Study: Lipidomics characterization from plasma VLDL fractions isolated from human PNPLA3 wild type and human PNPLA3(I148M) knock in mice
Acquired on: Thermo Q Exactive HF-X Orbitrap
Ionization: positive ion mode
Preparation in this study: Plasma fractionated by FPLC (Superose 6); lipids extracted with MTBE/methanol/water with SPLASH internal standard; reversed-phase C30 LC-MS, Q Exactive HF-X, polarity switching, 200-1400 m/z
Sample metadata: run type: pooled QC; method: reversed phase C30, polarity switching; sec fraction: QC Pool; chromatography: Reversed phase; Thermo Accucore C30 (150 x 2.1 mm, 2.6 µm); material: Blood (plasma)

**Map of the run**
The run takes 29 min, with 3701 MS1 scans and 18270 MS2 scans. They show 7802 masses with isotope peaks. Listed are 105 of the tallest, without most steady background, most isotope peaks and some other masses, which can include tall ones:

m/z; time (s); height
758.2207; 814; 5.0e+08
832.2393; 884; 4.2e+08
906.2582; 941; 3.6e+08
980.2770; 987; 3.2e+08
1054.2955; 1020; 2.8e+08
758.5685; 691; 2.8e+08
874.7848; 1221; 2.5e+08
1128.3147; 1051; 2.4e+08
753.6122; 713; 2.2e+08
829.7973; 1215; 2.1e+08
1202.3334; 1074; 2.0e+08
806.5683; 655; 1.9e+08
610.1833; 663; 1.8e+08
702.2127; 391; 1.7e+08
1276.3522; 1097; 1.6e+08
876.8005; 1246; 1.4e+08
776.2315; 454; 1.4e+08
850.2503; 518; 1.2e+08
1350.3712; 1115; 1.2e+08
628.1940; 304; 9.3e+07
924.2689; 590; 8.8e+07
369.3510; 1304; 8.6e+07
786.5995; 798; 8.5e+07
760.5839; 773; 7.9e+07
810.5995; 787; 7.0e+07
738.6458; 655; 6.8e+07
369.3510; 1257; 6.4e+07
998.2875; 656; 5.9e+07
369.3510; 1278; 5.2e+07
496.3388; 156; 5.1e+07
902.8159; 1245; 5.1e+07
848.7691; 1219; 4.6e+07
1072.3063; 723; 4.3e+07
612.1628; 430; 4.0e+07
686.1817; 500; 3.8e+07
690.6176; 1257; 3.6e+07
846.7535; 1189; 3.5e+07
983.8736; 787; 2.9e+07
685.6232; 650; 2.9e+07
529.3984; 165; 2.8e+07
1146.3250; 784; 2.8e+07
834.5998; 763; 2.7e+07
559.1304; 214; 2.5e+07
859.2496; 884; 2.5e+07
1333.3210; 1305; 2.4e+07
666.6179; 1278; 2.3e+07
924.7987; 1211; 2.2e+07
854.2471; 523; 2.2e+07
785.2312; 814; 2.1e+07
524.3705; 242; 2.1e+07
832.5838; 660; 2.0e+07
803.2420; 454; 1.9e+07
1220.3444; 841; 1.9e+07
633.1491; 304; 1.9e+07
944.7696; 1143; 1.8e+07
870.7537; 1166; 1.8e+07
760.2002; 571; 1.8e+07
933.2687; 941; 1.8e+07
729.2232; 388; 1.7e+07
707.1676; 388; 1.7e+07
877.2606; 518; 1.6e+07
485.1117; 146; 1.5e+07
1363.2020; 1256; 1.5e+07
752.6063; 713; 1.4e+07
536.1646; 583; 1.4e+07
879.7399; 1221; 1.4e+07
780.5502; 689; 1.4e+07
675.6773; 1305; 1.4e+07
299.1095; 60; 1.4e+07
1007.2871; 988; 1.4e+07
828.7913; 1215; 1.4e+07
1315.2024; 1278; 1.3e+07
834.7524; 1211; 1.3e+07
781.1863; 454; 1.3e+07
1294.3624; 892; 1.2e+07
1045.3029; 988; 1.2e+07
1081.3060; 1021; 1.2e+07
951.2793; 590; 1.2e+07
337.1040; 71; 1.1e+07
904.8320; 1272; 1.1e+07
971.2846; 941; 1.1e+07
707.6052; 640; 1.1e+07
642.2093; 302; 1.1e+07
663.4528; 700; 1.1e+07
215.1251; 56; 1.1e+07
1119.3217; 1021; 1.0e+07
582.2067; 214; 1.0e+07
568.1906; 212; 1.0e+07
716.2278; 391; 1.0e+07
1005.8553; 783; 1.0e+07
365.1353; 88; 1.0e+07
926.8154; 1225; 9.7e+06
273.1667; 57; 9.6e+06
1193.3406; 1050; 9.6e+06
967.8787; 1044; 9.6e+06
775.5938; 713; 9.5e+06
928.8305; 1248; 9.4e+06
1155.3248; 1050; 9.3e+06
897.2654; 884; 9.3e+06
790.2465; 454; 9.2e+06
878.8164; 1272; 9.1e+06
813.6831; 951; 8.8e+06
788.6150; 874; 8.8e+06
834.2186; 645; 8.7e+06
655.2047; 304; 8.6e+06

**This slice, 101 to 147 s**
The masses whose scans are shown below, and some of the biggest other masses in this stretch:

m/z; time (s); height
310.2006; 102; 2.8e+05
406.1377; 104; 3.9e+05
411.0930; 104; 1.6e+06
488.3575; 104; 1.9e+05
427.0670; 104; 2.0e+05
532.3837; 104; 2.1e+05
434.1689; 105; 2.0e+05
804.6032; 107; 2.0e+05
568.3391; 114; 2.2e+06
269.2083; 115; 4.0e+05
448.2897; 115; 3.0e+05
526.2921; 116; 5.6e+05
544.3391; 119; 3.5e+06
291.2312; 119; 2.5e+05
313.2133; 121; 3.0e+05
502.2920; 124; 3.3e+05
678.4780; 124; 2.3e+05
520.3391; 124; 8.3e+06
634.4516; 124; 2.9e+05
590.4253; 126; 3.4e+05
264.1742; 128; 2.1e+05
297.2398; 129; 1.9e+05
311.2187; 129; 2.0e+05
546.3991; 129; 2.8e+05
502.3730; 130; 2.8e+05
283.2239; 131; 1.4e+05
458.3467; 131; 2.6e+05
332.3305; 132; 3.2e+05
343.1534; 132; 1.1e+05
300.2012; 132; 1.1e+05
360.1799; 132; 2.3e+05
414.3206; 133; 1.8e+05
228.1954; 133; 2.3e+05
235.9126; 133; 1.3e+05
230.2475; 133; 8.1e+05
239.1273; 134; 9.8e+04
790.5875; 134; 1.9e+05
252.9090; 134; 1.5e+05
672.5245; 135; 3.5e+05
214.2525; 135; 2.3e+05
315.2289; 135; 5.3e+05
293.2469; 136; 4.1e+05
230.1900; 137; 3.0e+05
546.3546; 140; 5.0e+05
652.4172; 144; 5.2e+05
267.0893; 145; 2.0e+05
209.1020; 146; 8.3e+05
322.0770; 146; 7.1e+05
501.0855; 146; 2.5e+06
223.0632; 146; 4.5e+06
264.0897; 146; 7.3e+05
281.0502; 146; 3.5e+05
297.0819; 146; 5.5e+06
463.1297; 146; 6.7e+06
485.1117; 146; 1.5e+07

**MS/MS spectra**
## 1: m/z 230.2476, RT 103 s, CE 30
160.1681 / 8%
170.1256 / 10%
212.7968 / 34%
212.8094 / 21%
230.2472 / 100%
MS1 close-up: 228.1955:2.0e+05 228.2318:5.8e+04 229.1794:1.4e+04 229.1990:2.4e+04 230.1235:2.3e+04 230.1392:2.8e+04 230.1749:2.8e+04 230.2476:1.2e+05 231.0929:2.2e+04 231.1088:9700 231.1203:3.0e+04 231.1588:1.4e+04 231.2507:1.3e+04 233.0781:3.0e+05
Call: Best ion formula, uncertain: C14H32NO+.

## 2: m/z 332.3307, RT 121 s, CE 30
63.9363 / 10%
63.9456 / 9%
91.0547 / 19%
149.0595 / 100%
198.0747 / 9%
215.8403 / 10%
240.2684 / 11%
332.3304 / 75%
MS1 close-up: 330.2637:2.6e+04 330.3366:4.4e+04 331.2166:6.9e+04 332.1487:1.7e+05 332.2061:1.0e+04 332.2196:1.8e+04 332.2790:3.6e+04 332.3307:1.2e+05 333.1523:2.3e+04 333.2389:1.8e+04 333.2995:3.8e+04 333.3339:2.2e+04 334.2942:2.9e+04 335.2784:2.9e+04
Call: Ion formula C23H42N+; adduct and structure open. The spectrum may be mixed.

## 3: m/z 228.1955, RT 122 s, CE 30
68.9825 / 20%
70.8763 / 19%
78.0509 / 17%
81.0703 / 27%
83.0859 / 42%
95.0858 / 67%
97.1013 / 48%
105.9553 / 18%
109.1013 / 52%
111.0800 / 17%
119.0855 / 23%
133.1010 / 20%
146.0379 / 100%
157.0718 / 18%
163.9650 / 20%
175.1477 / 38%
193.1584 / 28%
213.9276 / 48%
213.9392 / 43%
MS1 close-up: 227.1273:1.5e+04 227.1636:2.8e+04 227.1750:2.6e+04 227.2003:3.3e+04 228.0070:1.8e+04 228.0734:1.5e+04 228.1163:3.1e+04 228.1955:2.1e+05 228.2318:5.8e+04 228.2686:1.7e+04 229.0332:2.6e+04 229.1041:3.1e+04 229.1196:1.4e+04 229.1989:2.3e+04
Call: Ion formula C13H26NO2+; adduct and structure open.
Annotated peaks:
m/z 81.0703 C6H9+
m/z 83.0859 C6H11+
m/z 95.0858 C7H11+
m/z 97.1013 C7H13+
m/z 109.1013 C8H13+
m/z 111.0800 C7H11O+
m/z 119.0855 C9H11+
m/z 133.1010 C10H13+
m/z 175.1477 C13H19+ loss of 2 H2O + NH3
m/z 193.1584 C13H21O+ loss of H2O + NH3

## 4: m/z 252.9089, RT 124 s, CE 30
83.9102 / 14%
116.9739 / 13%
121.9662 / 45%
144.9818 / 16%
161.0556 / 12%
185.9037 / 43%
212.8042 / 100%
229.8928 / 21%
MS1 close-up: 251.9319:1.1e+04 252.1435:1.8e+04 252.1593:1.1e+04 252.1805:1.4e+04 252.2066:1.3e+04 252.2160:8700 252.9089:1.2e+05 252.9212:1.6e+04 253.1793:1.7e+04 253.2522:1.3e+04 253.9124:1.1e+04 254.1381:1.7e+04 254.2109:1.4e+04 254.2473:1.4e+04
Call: Reads as inorganic or metal-containing ion.

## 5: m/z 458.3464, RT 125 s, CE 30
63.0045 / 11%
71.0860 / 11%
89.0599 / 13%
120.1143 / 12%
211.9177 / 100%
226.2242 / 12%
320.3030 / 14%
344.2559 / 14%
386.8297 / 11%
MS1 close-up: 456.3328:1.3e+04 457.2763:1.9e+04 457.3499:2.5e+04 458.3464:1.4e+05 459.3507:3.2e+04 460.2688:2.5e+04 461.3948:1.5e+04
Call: By mass alone: 89.0599 C4H9O2+, 71.0860 C5H11+. No formula scored well. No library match.

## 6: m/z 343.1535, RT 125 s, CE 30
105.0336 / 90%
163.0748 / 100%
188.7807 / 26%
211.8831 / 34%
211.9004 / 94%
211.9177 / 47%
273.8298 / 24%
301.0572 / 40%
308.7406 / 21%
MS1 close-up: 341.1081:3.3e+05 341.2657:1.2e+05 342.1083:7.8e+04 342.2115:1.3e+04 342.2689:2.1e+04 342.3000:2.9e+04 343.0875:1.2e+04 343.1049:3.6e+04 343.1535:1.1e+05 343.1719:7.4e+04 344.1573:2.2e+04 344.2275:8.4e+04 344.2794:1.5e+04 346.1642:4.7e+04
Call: Likely formula C20H22O5 ([M+H]+, ion C20H23O5+). Some main peaks are unassigned, so the spectrum may be mixed. The spectrum may be mixed.

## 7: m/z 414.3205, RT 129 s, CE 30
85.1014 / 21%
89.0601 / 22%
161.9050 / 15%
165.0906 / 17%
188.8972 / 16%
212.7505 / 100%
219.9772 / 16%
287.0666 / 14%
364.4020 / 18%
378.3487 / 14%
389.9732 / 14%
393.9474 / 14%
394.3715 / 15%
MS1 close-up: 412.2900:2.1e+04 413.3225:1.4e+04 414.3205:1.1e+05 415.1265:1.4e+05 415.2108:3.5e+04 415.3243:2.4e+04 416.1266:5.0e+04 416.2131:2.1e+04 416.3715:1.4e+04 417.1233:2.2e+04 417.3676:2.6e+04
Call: By mass alone: 89.0601 C4H9O2+, 85.1014 C6H13+. No formula scored well. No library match.

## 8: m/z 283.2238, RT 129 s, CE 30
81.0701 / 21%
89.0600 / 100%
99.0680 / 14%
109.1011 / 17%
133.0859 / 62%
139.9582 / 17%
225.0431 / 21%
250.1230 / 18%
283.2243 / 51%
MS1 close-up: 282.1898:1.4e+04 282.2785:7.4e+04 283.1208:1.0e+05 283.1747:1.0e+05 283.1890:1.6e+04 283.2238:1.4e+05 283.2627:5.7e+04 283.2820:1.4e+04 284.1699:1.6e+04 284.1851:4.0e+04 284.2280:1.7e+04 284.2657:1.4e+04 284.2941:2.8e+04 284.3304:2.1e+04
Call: By mass alone: 133.0859 C6H13O3+, 89.0600 C4H9O2+, 81.0701 C6H9+. No formula scored well. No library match. The spectrum may be mixed.

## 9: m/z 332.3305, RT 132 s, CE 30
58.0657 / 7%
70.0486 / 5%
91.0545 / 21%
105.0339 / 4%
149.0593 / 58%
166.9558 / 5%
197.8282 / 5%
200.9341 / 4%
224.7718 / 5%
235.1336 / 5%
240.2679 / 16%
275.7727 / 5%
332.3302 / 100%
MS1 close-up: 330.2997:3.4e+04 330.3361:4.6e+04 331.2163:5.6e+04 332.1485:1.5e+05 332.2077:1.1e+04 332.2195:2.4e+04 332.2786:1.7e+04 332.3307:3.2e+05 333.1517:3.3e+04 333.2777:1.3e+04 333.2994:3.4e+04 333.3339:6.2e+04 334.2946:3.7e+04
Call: [M]+ of C23H42N; probably Benzyl-dimethyl-tetradecylammonium, CCCCCCCCCCCCCC[N+](C)(C)Cc1ccccc1 or a near isomer.

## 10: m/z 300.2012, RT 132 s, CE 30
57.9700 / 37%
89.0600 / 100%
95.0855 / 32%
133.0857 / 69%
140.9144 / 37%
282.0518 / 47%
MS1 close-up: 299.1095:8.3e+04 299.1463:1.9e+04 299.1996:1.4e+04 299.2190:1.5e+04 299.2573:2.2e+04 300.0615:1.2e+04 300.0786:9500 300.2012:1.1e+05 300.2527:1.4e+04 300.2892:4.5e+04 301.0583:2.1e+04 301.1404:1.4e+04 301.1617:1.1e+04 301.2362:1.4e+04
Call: Ion formula C12H30NO7+; adduct and structure open. Another ion of the same compound would help confirm this.
Annotated peaks:
m/z 89.0600 C4H9O2+
m/z 95.0855 C7H11+
m/z 133.0857 C6H13O3+

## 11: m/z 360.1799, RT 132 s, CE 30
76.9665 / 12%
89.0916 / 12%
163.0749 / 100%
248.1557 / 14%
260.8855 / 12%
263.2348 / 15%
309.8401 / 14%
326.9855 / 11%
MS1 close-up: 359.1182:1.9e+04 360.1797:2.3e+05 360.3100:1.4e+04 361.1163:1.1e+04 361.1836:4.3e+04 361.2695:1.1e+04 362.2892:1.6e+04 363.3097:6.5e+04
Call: Best ion formula, uncertain: C20H26NO5+.
Annotated peaks:
m/z 163.0749 C10H11O2+
m/z 248.1557 C19H20+•

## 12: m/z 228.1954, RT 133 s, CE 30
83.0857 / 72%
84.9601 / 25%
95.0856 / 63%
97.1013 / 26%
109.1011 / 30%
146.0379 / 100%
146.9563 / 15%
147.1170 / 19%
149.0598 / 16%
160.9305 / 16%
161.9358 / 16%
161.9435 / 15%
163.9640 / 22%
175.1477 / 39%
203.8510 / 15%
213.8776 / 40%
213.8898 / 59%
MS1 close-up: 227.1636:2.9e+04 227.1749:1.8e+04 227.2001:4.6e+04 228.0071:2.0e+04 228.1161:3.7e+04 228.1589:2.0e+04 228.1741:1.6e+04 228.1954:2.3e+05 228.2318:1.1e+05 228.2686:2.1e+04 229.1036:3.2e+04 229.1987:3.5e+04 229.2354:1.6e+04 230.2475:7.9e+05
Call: Best ion formula, uncertain: C13H26NO2+. The spectrum may be mixed.

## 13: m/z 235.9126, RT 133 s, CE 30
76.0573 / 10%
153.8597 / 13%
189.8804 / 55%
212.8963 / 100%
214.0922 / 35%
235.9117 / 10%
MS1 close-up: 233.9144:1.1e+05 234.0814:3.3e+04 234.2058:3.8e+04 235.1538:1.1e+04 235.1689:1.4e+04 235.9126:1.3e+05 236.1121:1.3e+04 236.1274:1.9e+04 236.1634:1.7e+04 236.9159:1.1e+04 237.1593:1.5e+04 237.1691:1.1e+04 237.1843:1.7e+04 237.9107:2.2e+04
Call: Reads as inorganic or metal-containing ion.

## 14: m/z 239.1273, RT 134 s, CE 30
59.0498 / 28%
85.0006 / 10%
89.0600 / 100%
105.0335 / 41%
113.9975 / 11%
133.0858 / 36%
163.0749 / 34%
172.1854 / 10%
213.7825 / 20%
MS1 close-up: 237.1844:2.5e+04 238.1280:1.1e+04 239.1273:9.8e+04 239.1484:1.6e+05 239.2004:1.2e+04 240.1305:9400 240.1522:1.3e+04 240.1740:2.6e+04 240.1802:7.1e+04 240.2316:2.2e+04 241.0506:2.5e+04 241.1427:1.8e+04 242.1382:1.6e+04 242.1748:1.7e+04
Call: Best ion formula, uncertain: C13H19O4+. This spectrum alone may not be enough to confirm it. The spectrum may be mixed.
Annotated peaks:
m/z 59.0498 C3H7O+
m/z 89.0600 C4H9O2+
m/z 105.0335 C7H5O+
m/z 133.0858 C6H13O3+
m/z 163.0749 C10H11O2+ loss of C3H8O2

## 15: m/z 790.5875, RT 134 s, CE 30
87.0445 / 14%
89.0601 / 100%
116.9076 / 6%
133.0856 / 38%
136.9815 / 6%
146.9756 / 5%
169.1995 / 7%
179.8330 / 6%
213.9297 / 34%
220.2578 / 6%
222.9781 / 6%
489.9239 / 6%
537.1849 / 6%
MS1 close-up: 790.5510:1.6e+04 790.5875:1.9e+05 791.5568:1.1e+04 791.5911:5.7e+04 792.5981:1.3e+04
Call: Best ion formula, uncertain: C39H84NO14+. This spectrum alone may not be enough to confirm it.
Annotated peaks:
m/z 87.0445 C4H7O2+
m/z 89.0601 C4H9O2+
m/z 133.0856 C6H13O3+
Chance of each structure for C39H80O14 [M+NH4]+:
CCCCCCCCCCCCCOCCOCCOCCOCCOCCOCCOCCOCCOCCOCCOCCOCCOCCO: 0.19
CC(C)CCCCCCCCCCOCCOCCOCCOCCOCCOCCOCCOCCOCCOCCOCCOCCOCCO: 0.03
not listed: 0.78

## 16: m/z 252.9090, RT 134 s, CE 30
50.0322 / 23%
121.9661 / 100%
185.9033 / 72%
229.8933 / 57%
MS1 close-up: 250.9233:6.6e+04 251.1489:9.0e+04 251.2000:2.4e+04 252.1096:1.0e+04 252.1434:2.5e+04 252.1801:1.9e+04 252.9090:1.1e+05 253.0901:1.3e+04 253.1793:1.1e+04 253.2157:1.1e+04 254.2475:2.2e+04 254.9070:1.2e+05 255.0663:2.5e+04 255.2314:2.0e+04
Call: Reads as inorganic or metal-containing ion.

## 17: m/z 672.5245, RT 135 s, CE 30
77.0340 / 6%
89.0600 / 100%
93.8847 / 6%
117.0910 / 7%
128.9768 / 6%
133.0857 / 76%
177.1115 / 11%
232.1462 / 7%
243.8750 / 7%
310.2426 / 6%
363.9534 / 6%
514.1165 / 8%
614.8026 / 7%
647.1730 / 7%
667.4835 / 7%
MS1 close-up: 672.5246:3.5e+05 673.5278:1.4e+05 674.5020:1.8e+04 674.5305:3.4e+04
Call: Best ion formula, uncertain: C34H74NO11+.
Annotated peaks:
m/z 89.0600 C4H9O2+
m/z 117.0910 C6H13O2+
m/z 133.0857 C6H13O3+
m/z 177.1115 C8H17O4+
Chance of each structure for C34H70O11 [M+NH4]+:
CCCCCCCCCCCCCCOCCOCCOCCOCCOCCOCCOCCOCCOCCOCCO: 0.07
CCCCCCCOCCOCCOCCOCCOCCOCCOCCOCCOCCOCCOCCCCCCC: 0.03
CCCCCCCCOCCOCCOCCOCCOCCOCCOCCOCCOCCOCCOCCCCCC: 0.03
not listed: 0.87

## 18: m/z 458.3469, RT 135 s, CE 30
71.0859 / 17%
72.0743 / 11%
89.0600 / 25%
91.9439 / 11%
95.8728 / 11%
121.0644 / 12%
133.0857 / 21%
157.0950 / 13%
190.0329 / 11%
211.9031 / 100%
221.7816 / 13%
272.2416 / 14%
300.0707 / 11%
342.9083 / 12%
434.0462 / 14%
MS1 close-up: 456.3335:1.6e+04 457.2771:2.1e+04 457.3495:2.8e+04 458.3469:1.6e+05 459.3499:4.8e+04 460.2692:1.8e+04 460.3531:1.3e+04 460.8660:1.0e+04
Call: By mass alone: 133.0857 C6H13O3+, 121.0644 C8H9O+, 89.0600 C4H9O2+, 71.0859 C5H11+. No formula scored well. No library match.

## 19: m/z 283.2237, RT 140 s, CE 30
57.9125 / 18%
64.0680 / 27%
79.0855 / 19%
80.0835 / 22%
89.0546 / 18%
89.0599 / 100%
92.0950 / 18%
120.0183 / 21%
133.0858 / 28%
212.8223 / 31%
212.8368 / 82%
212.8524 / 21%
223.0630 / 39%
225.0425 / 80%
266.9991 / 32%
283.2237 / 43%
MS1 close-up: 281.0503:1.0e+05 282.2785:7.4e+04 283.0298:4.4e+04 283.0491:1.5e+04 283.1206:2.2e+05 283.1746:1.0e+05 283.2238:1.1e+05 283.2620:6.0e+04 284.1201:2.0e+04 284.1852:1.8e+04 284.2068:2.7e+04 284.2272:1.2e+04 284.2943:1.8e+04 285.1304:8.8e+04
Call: By mass alone: 133.0858 C6H13O3+, 89.0599 C4H9O2+. No formula scored well. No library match. The spectrum may be mixed.

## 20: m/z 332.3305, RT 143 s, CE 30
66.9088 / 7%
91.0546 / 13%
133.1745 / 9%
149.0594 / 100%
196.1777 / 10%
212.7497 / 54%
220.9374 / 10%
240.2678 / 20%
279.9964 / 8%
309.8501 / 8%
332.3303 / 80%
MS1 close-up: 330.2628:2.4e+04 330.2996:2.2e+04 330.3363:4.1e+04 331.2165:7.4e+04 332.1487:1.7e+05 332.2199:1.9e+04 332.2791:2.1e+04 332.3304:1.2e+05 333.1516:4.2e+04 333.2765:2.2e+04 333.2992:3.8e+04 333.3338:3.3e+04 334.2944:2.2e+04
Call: Ion formula C23H42N+; adduct and structure open. A better scan would help confirm this. Some main peaks are unassigned, so the spectrum may be mixed. The spectrum may be mixed.

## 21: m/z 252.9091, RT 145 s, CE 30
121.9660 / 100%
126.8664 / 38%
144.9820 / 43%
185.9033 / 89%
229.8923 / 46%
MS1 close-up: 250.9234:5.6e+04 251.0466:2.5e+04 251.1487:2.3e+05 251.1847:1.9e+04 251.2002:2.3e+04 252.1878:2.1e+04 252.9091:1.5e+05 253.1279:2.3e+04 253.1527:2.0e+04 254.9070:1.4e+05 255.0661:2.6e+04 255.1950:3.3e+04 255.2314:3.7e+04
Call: Reads as inorganic or metal-containing ion.

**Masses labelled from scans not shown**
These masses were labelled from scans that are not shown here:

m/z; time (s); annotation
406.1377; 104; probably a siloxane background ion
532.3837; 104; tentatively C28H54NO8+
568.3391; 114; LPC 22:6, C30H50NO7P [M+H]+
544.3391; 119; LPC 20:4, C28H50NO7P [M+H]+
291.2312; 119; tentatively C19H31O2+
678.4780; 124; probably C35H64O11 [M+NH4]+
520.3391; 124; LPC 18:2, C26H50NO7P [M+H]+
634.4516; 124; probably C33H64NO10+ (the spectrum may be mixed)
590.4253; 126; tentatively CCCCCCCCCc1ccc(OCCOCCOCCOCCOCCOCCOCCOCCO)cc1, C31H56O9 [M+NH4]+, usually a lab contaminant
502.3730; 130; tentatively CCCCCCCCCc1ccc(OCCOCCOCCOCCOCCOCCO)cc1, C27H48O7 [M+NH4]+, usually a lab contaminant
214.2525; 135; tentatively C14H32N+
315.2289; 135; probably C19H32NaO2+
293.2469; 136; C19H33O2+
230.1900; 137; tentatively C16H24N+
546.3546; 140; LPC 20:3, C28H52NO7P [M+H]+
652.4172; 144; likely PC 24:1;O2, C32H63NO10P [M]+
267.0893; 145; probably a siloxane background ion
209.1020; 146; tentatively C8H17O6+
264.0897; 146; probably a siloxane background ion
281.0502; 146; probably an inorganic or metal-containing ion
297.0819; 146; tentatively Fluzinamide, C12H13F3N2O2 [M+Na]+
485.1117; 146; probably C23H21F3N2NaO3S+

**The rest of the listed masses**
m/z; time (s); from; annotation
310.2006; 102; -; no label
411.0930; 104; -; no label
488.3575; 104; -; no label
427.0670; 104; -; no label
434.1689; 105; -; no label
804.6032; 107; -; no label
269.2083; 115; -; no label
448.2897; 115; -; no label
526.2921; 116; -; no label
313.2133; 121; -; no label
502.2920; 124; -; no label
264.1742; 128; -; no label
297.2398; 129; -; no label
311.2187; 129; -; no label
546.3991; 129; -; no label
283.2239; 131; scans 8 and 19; no label
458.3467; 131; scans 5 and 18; no label
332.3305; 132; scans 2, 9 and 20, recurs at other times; likely Benzyl-dimethyl-tetradecylammonium or an isomer, C23H42N [M]+, usually a lab contaminant (perhaps background, or a peak's tail)
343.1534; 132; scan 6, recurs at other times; probably C20H22O5 [M+H]+ (the spectrum may be mixed) (perhaps background, or a peak's tail)
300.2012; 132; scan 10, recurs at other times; probably C12H30NO7+ (perhaps background, or a peak's tail)
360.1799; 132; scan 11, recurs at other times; tentatively C20H26NO5+ (perhaps background, or a peak's tail)
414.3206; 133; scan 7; no label
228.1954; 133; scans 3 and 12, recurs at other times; C13H26NO2+ (perhaps background, or a peak's tail)
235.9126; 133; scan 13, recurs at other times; probably an inorganic or metal-containing ion (perhaps background, or a peak's tail)
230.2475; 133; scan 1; tentatively C14H32NO+
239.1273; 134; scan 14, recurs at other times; tentatively C13H19O4+ (the spectrum may be mixed) (perhaps background, or a peak's tail)
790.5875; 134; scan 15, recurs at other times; tentatively C39H84NO14+ (perhaps background, or a peak's tail)
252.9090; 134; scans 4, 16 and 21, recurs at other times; probably an inorganic or metal-containing ion (perhaps background, or a peak's tail)
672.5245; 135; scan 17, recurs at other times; tentatively C34H74NO11+ (perhaps background, or a peak's tail)
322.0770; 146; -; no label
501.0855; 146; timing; probably [M+K]+ of the molecule that gives 485.1117 (C23H21F3N2O3S)
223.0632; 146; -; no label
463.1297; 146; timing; probably [M+H]+ of the molecule that gives 485.1117 (C23H21F3N2O3S)

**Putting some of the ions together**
- At 146 s, 3 masses probably come from one molecule, C23H21F3N2O3S: 485.1117 [M+Na]+, 463.1297 [M+H]+ and 501.0855 [M+K]+.